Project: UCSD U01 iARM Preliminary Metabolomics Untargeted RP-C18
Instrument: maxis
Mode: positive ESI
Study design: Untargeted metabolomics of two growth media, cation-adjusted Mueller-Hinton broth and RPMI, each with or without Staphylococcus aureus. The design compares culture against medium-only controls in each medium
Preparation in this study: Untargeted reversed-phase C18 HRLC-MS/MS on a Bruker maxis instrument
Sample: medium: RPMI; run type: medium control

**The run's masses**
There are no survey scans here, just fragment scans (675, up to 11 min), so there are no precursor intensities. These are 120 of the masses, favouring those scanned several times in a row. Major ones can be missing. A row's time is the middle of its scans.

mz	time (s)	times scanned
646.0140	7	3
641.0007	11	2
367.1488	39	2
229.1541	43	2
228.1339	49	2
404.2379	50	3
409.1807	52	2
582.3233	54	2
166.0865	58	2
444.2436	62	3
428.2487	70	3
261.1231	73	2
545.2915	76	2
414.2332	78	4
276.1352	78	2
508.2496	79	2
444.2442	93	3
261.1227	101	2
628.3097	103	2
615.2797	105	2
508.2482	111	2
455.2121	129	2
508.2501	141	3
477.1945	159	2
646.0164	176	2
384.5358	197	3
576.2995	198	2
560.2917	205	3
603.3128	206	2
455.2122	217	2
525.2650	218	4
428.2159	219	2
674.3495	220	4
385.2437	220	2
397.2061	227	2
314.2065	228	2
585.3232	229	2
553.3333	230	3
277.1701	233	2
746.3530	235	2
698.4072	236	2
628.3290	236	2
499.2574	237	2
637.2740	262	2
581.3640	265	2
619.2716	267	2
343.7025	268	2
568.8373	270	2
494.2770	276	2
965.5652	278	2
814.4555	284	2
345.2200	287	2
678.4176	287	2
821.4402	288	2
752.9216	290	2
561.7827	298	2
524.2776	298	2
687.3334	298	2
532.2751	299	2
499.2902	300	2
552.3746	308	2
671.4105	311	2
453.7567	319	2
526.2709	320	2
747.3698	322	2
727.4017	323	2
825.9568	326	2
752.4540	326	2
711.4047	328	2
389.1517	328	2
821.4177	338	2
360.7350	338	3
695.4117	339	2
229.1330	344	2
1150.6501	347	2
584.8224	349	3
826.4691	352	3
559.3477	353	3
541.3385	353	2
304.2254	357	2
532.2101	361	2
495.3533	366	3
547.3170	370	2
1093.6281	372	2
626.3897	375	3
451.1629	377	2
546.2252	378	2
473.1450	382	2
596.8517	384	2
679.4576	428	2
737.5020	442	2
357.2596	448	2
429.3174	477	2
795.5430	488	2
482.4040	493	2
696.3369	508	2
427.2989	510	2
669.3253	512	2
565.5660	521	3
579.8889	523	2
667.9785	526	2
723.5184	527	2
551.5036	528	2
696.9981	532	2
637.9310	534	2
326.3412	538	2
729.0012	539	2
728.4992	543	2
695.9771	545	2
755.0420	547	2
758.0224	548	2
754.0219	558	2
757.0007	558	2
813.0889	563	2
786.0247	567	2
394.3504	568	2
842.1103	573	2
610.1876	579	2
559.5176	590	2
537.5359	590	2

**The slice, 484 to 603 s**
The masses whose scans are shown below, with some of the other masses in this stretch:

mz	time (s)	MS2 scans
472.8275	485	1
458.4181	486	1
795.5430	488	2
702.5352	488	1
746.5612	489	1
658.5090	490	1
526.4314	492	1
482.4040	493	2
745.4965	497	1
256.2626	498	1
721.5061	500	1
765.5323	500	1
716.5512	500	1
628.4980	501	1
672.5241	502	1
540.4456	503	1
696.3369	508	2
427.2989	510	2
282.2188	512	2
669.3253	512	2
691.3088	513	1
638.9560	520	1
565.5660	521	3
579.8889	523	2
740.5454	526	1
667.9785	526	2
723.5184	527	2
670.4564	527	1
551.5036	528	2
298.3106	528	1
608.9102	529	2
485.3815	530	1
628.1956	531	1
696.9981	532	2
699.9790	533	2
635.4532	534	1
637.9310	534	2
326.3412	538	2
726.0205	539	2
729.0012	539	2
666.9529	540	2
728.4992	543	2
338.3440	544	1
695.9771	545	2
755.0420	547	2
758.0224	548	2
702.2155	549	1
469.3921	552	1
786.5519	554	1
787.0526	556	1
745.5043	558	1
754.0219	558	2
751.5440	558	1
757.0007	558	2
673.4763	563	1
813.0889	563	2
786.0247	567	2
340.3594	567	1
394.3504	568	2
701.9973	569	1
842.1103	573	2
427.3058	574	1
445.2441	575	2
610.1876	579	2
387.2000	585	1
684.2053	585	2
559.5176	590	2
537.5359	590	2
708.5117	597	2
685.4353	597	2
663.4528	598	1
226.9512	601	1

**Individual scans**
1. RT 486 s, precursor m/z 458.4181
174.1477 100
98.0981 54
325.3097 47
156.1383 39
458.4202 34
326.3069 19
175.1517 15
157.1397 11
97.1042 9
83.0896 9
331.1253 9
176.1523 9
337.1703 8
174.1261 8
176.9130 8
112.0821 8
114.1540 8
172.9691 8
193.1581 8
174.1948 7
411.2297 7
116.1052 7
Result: Ion formula probably C27H56NO4+. A better scan would help confirm this.
Assigned peaks:
- 458.4202 C27H56NO4+ (precursor)
- 326.3069 C20H40NO2+
- 325.3097 C21H41O2+
- 193.1581 C13H21O+
- 174.1477 C9H20NO2+
- 156.1383 C9H18NO+
- 98.0981 C6H12N+

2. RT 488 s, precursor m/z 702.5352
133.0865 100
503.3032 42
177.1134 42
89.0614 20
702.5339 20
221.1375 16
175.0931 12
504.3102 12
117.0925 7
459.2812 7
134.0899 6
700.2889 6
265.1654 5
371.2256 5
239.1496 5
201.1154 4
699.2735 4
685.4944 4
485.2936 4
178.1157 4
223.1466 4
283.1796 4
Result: Ion formula probably C35H76NO12+.
Assigned peaks:
- 702.5339 C35H76NO12+ (precursor)
- 503.3032 C22H47O12+
- 459.2812 C20H43O11+
- 265.1654 C12H25O6+
- 239.1496 C10H23O6+
- 221.1375 C10H21O5+
- 177.1134 C8H17O4+
- 133.0865 C6H13O3+
- 117.0925 C6H13O2+
- 89.0614 C4H9O2+
Chance of each structure for C35H72O12 [M+NH4]+:
- CCCCCCCCCCCCCOCCOCCOCCOCCOCCOCCOCCOCCOCCOCCOCCO, p=0.26
- CCCCCCCCCCCC(C)OCCOCCOCCOCCOCCOCCOCCOCCOCCOCCOCCO (in silico), p=0.04
- something else, p=0.70

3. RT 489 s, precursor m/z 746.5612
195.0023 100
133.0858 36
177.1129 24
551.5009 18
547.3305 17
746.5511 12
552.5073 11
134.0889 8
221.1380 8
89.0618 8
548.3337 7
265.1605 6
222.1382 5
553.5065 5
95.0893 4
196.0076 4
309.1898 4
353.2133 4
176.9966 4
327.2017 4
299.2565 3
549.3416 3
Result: Ion formula probably C37H80NO13+. A better scan would help confirm this.
Assigned peaks:
- 551.5009 C35H67O4+
- 547.3305 C24H51O13+
- 353.2133 C23H29O3+
- 309.1898 C14H29O7+
- 265.1605 C19H21O+
- 221.1380 C10H21O5+
- 177.1129 C8H17O4+
- 133.0858 C6H13O3+
- 89.0618 C4H9O2+

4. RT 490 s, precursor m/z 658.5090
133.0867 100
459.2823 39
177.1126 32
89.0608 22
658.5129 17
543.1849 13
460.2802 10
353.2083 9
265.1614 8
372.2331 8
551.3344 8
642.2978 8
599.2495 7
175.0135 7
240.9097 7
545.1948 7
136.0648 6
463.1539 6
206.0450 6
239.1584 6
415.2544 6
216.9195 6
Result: Ion C33H72NO11+, likely [M+NH4]+ of C33H68O11; structure open. A better scan would help confirm this.
Assigned peaks:
- 658.5129 C33H72NO11+ (precursor)
- 460.2802 C19H42NO11+
- 459.2823 C20H43O11+
- 415.2544 C18H39O10+
- 265.1614 C19H21O+
- 177.1126 C8H17O4+
- 133.0867 C6H13O3+
- 89.0608 C4H9O2+
Chance of each structure for C33H68O11 [M+NH4]+:
- CCCCCCCCCCCC(C)OCCOCCOCCOCCOCCOCCOCCOCCOCCOCCO, p=0.11
- C13-Alcohol-10-ethoxylate, CCCCCCCCCCCCCOCCOCCOCCOCCOCCOCCOCCOCCOCCOCCO, p=0.09
- something else, p=0.80

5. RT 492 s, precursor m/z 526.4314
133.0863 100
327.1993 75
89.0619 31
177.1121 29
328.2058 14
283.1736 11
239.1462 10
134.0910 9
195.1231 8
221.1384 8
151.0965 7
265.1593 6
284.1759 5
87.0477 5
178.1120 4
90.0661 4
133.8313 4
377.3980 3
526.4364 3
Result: Ion C27H60NO8+, likely [M+NH4]+ of C27H56O8; structure open. Class: Organooxygen compounds.
Assigned peaks:
- 526.4364 C27H60NO8+ (precursor)
- 327.1993 C14H31O8+
- 195.1231 C8H19O5+
- 151.0965 C6H15O4+
Chance of each structure for C27H56O8 [M+NH4]+:
- CCCCCCCCCCCCCOCCOCCOCCOCCOCCOCCOCCO, p=0.19
- CCCCCCCCCCCC(C)OCCOCCOCCOCCOCCOCCOCCO (in silico), p=0.10
- something else, p=0.71

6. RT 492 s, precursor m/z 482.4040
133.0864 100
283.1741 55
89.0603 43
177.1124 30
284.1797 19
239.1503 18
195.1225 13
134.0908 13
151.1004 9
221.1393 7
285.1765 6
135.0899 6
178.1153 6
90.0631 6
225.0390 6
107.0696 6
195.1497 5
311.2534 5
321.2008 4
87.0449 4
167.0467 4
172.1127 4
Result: Ion C25H56NO7+, likely [M+NH4]+ of C25H52O7; structure open.
Assigned peaks:
- 283.1741 C12H27O7+
- 239.1503 C10H23O6+
- 195.1225 C8H19O5+
- 107.0696 C4H11O3+
- 87.0449 C4H7O2+
Chance of each structure for C25H52O7 [M+NH4]+:
- CCCCCCCCCCCCCOCCOCCOCCOCCOCCOCCO, p=0.24
- CCCCCCCCCCCC(C)OCCOCCOCCOCCOCCOCCO (in silico), p=0.08
- something else, p=0.68

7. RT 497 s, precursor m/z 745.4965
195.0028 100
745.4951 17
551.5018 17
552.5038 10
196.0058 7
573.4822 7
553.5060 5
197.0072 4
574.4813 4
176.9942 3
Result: Ion C38H75NaO10P+, likely [M+Na]+ of C38H75O10P; structure open.
Assigned peaks:
- 745.4951 C38H75NaO10P+ (precursor)
- 195.0028 C3H9NaO6P+

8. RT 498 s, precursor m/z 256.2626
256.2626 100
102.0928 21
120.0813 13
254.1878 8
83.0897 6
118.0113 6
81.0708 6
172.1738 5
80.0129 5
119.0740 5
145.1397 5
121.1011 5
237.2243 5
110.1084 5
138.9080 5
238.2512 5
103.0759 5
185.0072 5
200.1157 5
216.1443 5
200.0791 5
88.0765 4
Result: Ion formula probably C16H34NO+. A better scan would help confirm this.

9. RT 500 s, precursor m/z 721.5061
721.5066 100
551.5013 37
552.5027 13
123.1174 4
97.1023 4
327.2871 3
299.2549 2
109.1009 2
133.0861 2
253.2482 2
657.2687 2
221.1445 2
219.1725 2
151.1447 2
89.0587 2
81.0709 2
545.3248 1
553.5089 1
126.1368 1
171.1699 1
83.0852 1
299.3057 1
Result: Ion formula probably C36H74NaO12+. Another ion of the same compound would help confirm this.
Assigned peaks:
- 721.5066 C36H74NaO12+ (precursor)
- 327.2871 C20H39O3+
- 133.0861 C6H13O3+
- 123.1174 C9H15+
- 97.1023 C7H13+
- 89.0587 C4H9O2+
- 81.0709 C6H9+

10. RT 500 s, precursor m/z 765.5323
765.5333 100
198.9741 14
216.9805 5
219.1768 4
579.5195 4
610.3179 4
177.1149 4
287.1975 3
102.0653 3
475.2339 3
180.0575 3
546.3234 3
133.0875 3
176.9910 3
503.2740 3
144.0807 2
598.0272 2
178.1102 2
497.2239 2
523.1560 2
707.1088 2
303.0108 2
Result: Ion formula probably C38H78NaO13+. Another ion of the same compound would help confirm this.

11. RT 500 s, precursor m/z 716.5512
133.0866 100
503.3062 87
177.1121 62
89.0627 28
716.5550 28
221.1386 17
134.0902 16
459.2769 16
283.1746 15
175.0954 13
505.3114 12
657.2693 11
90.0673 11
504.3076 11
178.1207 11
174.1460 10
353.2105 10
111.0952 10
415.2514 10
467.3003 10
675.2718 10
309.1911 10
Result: Ion formula probably C36H78NO12+.
Assigned peaks:
- 716.5550 C36H78NO12+ (precursor)
- 503.3062 C22H47O12+
- 459.2769 C20H43O11+
- 415.2514 C18H39O10+
- 353.2105 C23H29O3+
- 309.1911 C14H29O7+
- 283.1746 C12H27O7+
- 221.1386 C10H21O5+
- 177.1121 C8H17O4+
- 175.0954 C8H15O4+
- 133.0866 C6H13O3+
Chance of each structure for C36H74O12 [M+NH4]+:
- CCCCCCCCCCCCCCOCCOCCOCCOCCOCCOCCOCCOCCOCCOCCOCCO, p=0.21
- something else, p=0.79

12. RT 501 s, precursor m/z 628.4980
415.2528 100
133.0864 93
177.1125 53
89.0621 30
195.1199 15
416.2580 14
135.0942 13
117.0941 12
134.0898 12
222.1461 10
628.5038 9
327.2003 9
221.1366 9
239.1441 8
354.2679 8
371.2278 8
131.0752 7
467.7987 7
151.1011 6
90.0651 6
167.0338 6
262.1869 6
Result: Ion formula probably C32H70NO10+.
Assigned peaks:
- 628.5038 C32H70NO10+ (precursor)
- 415.2528 C18H39O10+
- 371.2278 C16H35O9+
- 239.1441 C17H19O+
- 221.1366 C10H21O5+
- 177.1125 C8H17O4+
- 167.0338 C8H7O4+
- 133.0864 C6H13O3+
Chance of each structure for C32H66O10 [M+NH4]+:
- CCCCCCCCCCCCCCOCCOCCOCCOCCOCCOCCOCCOCCOCCO, p=0.28
- CCCCCCCCCCCCC(C)OCCOCCOCCOCCOCCOCCOCCOCCOCCO (in silico), p=0.07
- something else, p=0.65

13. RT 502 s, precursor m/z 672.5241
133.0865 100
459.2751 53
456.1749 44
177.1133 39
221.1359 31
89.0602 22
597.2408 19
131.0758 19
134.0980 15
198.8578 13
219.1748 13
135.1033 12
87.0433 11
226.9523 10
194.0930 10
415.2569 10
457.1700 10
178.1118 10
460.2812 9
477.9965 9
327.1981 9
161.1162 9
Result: Ion formula probably C34H74NO11+.
Assigned peaks:
- 415.2569 C18H39O10+
- 327.1981 C21H27O3+
- 221.1359 C17H17+
- 219.1748 C15H23O+
- 177.1133 C8H17O4+
- 161.1162 C8H17O3+
- 135.1033 C6H15O3+
- 133.0865 C6H13O3+
- 89.0602 C4H9O2+
- 87.0433 C4H7O2+
Chance of each structure for C34H70O11 [M+NH4]+:
- CCCCCCCCCCCCCCOCCOCCOCCOCCOCCOCCOCCOCCOCCOCCO, p=0.22
- something else, p=0.78

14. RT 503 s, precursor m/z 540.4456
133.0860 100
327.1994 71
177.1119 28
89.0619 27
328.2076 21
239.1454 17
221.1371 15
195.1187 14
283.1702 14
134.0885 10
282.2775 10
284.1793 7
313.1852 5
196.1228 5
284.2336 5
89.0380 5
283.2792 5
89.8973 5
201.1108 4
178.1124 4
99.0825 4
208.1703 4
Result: Ion C28H62NO8+, likely [M+NH4]+ of C28H58O8; structure open.
Assigned peaks:
- 327.1994 C14H31O8+
- 313.1852 C13H29O8+
- 282.2775 C18H36NO+
- 208.1703 C13H22NO+
- 201.1108 C10H17O4+
- 195.1187 C15H15+
- 99.0825 C6H11O+
- 89.0380 C7H5+
Chance of each structure for C28H58O8 [M+NH4]+:
- CCCCCCCCCCCCCCOCCOCCOCCOCCOCCOCCOCCO, p=0.51
- CCCCCCCCCCCCC(C)OCCOCCOCCOCCOCCOCCOCCO (in silico), p=0.03
- something else, p=0.46

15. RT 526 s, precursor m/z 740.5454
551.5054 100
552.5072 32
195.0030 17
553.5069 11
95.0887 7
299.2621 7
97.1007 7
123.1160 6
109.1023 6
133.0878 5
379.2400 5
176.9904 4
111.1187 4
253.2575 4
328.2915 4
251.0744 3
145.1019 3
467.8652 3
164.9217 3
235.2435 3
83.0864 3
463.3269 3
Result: Level 3: PG 32:0 | C38H75O10P | [M+NH4]+.
Assigned peaks:
- 551.5054 C35H67O4+
- 123.1160 C9H15+
- 109.1023 C8H13+
- 97.1007 C7H13+

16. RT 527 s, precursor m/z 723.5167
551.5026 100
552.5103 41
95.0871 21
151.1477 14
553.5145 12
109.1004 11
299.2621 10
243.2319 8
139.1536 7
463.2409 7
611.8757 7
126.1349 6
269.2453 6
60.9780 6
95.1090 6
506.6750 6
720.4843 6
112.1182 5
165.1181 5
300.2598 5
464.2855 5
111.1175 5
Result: Comes out with scan 15, and the two masses fit one molecule, C38H75O10P, as [M+NH4]+ there and [M+H]+ here. The ion is then C38H76O10P+.
Assigned peaks:
- 299.2621 C18H35O3+
- 243.2319 C15H31O2+
- 151.1477 C11H19+
- 111.1175 C8H15+
- 109.1004 C8H13+
- 95.0871 C7H11+

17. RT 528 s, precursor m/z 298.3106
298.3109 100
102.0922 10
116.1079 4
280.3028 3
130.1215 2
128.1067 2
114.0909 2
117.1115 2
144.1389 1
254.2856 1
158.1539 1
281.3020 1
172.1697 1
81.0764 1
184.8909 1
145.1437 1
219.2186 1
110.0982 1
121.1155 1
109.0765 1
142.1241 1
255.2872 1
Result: The ion is C19H40NO+.
Assigned peaks:
- 298.3109 C19H40NO+ (precursor)
- 280.3028 C19H38N+ loss of H2O
- 254.2856 C17H36N+ loss of C2H4O
- 172.1697 C10H22NO+
- 158.1539 C9H20NO+
- 144.1389 C8H18NO+
- 142.1241 C8H16NO+
- 130.1215 C7H16NO+
- 128.1067 C7H14NO+
- 116.1079 C6H14NO+
- 114.0909 C6H12NO+
- 110.0982 C7H12N+
- 102.0922 C5H12NO+
Chance of each structure for C19H39NO [M+H]+:
- N,N-dimethylheptadecanamide, CCCCCCCCCCCCCCCCC(=O)N(C)C, p=0.39
- something else, p=0.61

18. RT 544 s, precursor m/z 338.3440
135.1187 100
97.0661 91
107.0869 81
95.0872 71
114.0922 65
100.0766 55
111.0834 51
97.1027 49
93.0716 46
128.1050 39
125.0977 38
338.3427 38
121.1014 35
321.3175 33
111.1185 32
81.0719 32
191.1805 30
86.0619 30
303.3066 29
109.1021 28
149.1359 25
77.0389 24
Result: [M+H]+ of FA 22:1 amide, C22H43NO.
Assigned peaks:
- 338.3427 C22H44NO+ (precursor)
- 321.3175 C22H41O+ loss of NH3
- 303.3066 C22H39+ loss of H2O + NH3
- 135.1187 C10H15+
- 125.0977 C8H13O+
- 121.1014 C9H13+
- 114.0922 C6H12NO+
- 111.1185 C8H15+
- 109.1021 C8H13+
- 107.0869 C8H11+
- 100.0766 C5H10NO+
- 97.1027 C7H13+
- 97.0661 C6H9O+
- 95.0872 C7H11+
- 93.0716 C7H9+
- 86.0619 C4H8NO+
- 81.0719 C6H9+
- 77.0389 C6H5+

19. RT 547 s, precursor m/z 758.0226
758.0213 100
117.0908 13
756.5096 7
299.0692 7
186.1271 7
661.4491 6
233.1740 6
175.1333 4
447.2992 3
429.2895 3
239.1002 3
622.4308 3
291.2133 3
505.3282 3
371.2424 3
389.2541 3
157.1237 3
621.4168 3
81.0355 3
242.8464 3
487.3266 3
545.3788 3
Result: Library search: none. Formula: undetermined. By mass alone: 81.0355 C5H5O+.

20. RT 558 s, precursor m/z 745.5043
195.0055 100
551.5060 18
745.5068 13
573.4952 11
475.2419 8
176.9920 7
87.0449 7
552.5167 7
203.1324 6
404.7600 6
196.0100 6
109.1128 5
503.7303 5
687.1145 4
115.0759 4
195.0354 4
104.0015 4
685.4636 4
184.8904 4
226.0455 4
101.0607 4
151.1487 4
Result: Ion formula probably C38H75NaO10P+.
Assigned peaks:
- 745.5068 C38H75NaO10P+ (precursor)
- 573.4952 C37H65O4+
- 475.2419 C21H41NaO8P+
- 176.9920 C3H7NaO5P+
- 115.0759 C6H11O2+
- 87.0449 C4H7O2+

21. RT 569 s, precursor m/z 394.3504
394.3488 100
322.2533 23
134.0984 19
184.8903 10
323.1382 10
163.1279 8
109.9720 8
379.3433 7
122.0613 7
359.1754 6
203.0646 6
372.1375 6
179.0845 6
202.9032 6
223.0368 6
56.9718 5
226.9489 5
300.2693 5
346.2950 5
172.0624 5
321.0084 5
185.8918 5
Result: Ion formula probably C28H44N+. A better scan would help confirm this.

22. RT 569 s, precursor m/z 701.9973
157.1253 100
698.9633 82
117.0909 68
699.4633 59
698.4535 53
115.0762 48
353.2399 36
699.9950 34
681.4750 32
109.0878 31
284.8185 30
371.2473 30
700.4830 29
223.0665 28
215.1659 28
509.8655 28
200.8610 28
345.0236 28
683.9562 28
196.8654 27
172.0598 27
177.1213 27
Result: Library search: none. Formula: undetermined.

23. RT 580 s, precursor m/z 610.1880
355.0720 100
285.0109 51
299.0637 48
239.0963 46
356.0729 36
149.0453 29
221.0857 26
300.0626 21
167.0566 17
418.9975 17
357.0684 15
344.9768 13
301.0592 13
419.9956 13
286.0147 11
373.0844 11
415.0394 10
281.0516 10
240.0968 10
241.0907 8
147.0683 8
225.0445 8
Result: Reads as siloxane background ion.

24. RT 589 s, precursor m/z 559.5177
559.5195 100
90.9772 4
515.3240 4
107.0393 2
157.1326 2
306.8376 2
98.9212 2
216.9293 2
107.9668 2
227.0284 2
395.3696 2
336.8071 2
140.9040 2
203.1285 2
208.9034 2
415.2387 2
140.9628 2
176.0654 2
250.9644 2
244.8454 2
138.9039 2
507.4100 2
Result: The ion is C34H68N2NaO2+. Another ion of the same compound would help confirm this.

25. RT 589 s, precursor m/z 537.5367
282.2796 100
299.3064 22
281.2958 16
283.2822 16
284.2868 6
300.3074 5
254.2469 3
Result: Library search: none. Tentative formulas, best first: C34H69N2O2+, score 0.39.

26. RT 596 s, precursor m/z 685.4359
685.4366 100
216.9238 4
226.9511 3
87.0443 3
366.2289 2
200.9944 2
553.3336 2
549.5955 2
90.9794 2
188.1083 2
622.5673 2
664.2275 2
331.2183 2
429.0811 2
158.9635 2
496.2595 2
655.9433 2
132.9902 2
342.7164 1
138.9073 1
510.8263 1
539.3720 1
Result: The ion is C42H63NaO4P+. Another ion of the same compound would help confirm this.

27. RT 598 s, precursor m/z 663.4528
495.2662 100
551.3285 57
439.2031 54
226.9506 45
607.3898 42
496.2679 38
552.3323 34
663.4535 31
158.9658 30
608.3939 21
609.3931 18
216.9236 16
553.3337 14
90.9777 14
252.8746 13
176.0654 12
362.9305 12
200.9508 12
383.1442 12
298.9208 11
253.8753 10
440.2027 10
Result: [M+H]+ of C42H63O4P, probably Tris(2,4-di-tert-butylphenyl)phosphate, CC(C)(C)c1ccc(OP(=O)(Oc2ccc(C(C)(C)C)cc2C(C)(C)C)Oc2ccc(C(C)(C)C)cc2C(C)(C)C)c(C(C)(C)C)c1.
Assigned peaks:
- 663.4535 C42H64O4P+ (precursor)
- 607.3898 C38H56O4P+ loss of C4H8
- 551.3285 C34H48O4P+
- 495.2662 C30H40O4P+
- 439.2031 C26H32O4P+
- 383.1442 C22H24O4P+
Chance of each structure for C42H63O4P [M+H]+:
- Tris(2,4-di-tert-butylphenyl)phosphate, CC(C)(C)c1ccc(OP(=O)(Oc2ccc(C(C)(C)C)cc2C(C)(C)C)Oc2ccc(C(C)(C)C)cc2C(C)(C)C)c(C(C)(C)C)c1, p=0.76
- something else, p=0.24

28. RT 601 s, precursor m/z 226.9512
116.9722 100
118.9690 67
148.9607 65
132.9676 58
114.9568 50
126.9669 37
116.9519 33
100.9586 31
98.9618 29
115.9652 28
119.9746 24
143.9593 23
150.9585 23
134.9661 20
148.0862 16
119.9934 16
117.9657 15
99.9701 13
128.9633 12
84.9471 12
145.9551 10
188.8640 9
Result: Reads as salt cluster ion.

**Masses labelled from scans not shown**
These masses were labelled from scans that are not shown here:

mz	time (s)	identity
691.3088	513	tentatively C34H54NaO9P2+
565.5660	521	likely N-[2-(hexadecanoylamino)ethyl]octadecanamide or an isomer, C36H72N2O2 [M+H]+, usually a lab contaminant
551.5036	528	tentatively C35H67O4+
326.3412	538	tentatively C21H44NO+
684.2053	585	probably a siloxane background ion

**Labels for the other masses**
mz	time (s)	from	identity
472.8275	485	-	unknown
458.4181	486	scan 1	tentatively C27H56NO4+
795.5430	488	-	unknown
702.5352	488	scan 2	tentatively C35H76NO12+
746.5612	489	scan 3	tentatively C37H80NO13+
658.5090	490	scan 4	probably C33H68O11 [M+NH4]+
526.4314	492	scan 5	probably C27H56O8 [M+NH4]+
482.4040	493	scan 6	probably C25H52O7 [M+NH4]+
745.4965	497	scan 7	probably C38H75O10P [M+Na]+
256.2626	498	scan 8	tentatively C16H34NO+
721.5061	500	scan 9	tentatively C36H74NaO12+
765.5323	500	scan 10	tentatively C38H78NaO13+
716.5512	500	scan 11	tentatively C36H78NO12+, in a PEG-type series, so probably a contaminant
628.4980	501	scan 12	tentatively C32H70NO10+, in a PEG-type series, so probably a contaminant
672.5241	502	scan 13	tentatively C34H74NO11+, in a PEG-type series, so probably a contaminant
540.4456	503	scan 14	probably C28H58O8 [M+NH4]+, in a PEG-type series, so probably a contaminant
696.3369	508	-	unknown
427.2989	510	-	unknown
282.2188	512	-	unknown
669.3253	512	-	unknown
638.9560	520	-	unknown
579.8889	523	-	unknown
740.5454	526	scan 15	PG 32:0 or its isomer BMP, C38H75O10P [M+NH4]+
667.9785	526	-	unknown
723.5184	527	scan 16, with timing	probably [M+H]+ of the molecule that gives 740.5454 (PG 32:0 or its isomer BMP)
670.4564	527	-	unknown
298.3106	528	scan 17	C19H40NO+
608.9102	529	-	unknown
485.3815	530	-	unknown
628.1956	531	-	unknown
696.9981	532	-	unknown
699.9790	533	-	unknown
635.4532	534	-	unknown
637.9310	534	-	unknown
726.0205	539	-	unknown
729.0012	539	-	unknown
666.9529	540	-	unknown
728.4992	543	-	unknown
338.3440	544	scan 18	FA 22:1 amide, C22H43NO [M+H]+, usually a lab contaminant
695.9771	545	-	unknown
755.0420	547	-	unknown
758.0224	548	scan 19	unknown
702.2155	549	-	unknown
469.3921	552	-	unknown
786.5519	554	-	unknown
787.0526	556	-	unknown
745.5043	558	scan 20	tentatively C38H75NaO10P+
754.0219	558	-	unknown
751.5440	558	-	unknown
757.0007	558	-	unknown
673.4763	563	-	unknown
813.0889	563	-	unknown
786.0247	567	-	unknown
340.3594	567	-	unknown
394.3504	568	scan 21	tentatively C28H44N+
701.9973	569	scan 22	unknown
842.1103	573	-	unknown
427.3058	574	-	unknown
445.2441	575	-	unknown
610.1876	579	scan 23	probably a siloxane background ion
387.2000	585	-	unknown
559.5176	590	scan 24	probably C34H68N2NaO2+
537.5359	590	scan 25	unknown
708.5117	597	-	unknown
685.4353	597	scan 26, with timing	probably [M+Na]+ of the molecule that gives 663.4528 (likely Tris(2,4-di-tert-butylphenyl)phosphate), usually a lab contaminant
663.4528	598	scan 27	likely Tris(2,4-di-tert-butylphenyl)phosphate, C42H63O4P [M+H]+, usually a lab contaminant
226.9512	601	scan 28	probably a salt cluster ion

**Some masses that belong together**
- At 526 s, 2 masses probably come from one molecule, PG 32:0 or its isomer BMP (C38H75O10P): 740.5454 [M+NH4]+ and 723.5184 [M+H]+.
- At 598 s, 2 masses probably come from one molecule, likely Tris(2,4-di-tert-butylphenyl)phosphate (C42H63O4P), usually a lab contaminant: 663.4528 [M+H]+ and 685.4353 [M+Na]+.